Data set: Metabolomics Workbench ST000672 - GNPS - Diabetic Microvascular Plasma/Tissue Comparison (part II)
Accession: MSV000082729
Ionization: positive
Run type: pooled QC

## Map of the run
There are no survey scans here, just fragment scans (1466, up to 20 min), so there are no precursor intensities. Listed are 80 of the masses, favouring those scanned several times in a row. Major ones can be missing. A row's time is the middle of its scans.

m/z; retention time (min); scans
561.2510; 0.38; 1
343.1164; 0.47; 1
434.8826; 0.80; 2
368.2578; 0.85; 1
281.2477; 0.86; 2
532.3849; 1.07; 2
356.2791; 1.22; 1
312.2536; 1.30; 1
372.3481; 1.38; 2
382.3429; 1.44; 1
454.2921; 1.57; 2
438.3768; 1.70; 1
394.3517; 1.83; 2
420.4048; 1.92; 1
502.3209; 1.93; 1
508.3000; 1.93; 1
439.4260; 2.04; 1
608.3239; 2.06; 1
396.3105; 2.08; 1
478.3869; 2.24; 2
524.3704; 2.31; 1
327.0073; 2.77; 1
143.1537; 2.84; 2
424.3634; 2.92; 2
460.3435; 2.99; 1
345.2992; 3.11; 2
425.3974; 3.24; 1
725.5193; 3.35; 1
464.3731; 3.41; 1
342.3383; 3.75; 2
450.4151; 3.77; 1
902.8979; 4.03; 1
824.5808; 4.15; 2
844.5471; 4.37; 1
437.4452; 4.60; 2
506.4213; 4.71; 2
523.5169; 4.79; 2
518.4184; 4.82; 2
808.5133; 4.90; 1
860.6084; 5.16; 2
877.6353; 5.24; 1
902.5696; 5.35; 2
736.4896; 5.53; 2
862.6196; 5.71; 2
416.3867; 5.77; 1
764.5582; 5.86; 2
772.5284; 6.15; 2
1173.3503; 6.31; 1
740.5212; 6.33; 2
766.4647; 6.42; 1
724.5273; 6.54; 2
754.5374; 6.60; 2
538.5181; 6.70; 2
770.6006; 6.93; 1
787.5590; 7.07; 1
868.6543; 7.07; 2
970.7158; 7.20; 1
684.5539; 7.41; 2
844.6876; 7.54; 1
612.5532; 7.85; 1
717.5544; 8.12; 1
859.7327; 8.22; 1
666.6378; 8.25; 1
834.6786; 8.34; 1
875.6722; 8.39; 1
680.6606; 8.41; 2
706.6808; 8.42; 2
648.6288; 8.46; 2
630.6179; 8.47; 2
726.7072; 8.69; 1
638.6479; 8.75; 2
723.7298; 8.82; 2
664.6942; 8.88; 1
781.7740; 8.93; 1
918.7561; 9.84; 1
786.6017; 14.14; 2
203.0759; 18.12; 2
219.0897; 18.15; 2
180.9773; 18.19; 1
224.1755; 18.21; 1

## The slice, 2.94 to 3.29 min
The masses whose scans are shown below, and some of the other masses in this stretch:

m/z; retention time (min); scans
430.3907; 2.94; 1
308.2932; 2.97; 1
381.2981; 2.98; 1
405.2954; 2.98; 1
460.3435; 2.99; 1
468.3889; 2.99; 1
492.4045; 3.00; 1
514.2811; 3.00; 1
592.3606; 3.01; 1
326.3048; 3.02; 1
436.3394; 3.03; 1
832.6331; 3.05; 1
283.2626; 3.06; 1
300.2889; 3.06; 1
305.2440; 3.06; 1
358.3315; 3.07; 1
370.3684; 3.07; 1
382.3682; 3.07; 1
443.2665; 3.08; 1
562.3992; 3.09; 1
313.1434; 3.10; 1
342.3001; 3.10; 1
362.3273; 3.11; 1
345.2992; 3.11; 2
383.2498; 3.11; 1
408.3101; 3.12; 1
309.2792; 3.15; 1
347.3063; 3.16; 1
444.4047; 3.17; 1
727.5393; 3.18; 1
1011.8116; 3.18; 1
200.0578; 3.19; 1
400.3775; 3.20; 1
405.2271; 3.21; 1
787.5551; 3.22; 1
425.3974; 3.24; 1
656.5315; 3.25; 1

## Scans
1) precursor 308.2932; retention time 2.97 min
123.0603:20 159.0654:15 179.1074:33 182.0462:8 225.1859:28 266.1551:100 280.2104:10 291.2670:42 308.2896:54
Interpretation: Tentative composition C20H38NO+. A better scan would help confirm this.

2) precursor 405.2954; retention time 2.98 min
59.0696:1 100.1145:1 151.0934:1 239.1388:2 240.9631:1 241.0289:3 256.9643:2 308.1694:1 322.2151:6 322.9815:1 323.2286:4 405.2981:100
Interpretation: Tentative composition C23H42NaO4+. This ion alone may not settle the call.

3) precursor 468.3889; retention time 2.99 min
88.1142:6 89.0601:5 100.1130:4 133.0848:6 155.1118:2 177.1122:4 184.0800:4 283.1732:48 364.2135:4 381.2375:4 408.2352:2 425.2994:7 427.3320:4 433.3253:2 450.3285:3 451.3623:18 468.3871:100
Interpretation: Tentative composition C24H54NO7+. The call may need more than this one scan.

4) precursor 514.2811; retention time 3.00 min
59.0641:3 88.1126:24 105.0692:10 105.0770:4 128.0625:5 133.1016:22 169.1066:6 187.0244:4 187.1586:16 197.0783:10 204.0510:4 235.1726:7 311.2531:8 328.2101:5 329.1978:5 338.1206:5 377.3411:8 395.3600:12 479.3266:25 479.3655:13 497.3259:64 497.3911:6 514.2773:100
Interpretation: Low-mass fragments fit 133.1016 C10H13+, 88.1126 C5H14N+.

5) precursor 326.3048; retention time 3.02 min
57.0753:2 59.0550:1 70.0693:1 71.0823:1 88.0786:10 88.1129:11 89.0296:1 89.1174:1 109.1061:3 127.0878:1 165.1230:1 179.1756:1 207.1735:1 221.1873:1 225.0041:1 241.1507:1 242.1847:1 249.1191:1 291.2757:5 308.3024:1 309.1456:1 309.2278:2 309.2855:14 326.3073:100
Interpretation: Tentative composition C20H40NO2+.

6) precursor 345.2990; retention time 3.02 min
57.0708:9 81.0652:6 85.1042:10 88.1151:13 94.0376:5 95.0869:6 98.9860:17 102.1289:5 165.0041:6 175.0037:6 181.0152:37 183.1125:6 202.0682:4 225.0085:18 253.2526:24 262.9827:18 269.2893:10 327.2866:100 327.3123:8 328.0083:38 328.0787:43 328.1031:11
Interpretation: Composition C20H41O4+; not identified further. A better scan would help confirm this.

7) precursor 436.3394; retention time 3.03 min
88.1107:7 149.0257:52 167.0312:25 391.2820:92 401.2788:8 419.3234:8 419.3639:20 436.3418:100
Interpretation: Tentative composition C26H46NO4+. A better scan would help confirm this.

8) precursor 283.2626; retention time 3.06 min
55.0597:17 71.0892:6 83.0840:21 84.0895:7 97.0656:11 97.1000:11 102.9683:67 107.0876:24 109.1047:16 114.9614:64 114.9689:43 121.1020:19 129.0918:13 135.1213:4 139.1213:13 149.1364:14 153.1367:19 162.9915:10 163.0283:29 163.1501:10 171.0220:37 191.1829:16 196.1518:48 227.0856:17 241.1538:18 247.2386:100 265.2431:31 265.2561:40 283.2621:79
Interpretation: Composition C18H35O2+; not identified further.

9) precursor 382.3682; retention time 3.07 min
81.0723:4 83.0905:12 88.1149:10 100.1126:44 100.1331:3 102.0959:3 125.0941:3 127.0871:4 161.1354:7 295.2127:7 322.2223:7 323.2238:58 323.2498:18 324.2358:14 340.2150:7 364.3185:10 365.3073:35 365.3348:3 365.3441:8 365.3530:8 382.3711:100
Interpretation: Tentative composition C24H48NO2+.

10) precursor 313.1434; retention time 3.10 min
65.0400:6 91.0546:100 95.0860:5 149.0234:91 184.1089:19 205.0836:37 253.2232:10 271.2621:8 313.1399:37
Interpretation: Likely Benzyl butyl phthalate, CCCCOC(=O)c1ccccc1C(=O)OCc1ccccc1 or a close isomer (C19H20O4, [M+H]+). Class: Benzene and substituted derivatives.
Structure candidates for C19H20O4 [M+H]+, most likely first:
  Benzyl butyl phthalate, CCCCOC(=O)c1ccccc1C(=O)OCc1ccccc1: 44%
  other: 56%
Annotated peaks:
  m/z 149.0234 C8H5O3+
  m/z 95.0860 C7H11+
  m/z 91.0546 C7H7+

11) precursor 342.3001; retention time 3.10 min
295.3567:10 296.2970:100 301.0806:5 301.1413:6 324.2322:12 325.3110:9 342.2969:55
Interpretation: Neutral losses: CH2O2 to 296.2970. Candidate ion formulas, none certain: C20H40NO3+, score 0.65. The first would be C20H39NO3 as [M+H]+.

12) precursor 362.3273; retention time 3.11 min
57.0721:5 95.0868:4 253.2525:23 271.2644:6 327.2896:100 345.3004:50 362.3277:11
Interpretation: Likely the lipid MG 17:0 (C20H40O4, [M+NH4]+).
Annotated peaks:
  m/z 362.3277 precursor
  m/z 345.3004 C20H41O4+
  m/z 327.2896 C20H39O3+
  m/z 271.2644 C17H35O2+
  m/z 253.2525 C17H33O+

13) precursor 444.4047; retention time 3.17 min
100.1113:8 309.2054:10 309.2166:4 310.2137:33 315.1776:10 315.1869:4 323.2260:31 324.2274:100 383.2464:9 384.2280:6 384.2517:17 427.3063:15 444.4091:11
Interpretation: Tentative composition C26H54NO4+. The call may need more than this one scan. Much of the strong signal is not assigned to this ion.

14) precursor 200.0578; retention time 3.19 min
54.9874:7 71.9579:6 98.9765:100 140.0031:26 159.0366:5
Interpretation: Reads as calcium adduct ion (CaC7H14NO3+).

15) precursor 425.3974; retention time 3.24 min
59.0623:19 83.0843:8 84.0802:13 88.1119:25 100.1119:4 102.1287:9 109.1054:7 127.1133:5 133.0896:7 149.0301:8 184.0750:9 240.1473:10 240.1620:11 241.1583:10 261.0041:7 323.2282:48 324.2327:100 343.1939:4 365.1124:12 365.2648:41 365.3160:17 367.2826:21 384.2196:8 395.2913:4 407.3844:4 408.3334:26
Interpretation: Low-mass fragments fit 102.1287 C6H16N+, 88.1119 C5H14N+, 84.0802 C5H10N+.

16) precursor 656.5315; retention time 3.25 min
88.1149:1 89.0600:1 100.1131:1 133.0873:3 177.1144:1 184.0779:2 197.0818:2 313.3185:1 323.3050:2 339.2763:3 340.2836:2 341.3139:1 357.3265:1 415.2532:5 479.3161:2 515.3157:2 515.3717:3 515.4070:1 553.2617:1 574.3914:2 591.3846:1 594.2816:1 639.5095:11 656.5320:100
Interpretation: Neutral losses: NH3 to 639.5095. Low-mass fragments fit 100.1131 C6H14N+, 89.0600 C4H9O2+.

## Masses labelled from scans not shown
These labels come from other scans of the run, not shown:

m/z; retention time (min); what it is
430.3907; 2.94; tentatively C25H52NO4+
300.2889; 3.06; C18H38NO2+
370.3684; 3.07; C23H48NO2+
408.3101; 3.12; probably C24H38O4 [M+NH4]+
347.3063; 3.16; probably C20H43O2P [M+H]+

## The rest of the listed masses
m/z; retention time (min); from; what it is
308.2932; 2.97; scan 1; tentatively C20H38NO+
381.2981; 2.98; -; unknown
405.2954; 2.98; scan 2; tentatively C23H42NaO4+
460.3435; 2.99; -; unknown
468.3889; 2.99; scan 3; tentatively C24H54NO7+
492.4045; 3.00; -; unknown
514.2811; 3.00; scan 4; unknown
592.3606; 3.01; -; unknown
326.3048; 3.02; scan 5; tentatively C20H40NO2+
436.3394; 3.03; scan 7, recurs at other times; tentatively C26H46NO4+ (perhaps background, or a peak's tail)
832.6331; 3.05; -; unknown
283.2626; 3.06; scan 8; probably C18H35O2+
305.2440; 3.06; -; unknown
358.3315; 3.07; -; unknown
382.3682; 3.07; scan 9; tentatively C24H48NO2+
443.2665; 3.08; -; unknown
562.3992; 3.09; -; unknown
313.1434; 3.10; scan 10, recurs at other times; likely Benzyl butyl phthalate or an isomer, C19H20O4 [M+H]+, usually a lab contaminant (perhaps background, or a peak's tail)
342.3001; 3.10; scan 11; unknown
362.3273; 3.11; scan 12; likely MG 17:0, C20H40O4 [M+NH4]+
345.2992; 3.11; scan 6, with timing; probably [M+H]+ of the molecule that gives 362.3273 (likely MG 17:0)
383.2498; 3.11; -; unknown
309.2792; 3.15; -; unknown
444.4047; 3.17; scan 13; tentatively C26H54NO4+ (the spectrum may be mixed)
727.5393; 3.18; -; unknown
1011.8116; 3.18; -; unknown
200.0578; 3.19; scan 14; probably a calcium adduct ion
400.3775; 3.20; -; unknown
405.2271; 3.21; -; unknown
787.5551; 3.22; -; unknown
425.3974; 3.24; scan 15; unknown
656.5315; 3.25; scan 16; unknown

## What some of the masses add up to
- At 3.11 min, 2 masses probably come from one molecule, likely MG 17:0 (C20H40O4): 362.3273 [M+NH4]+ and 345.2992 [M+H]+.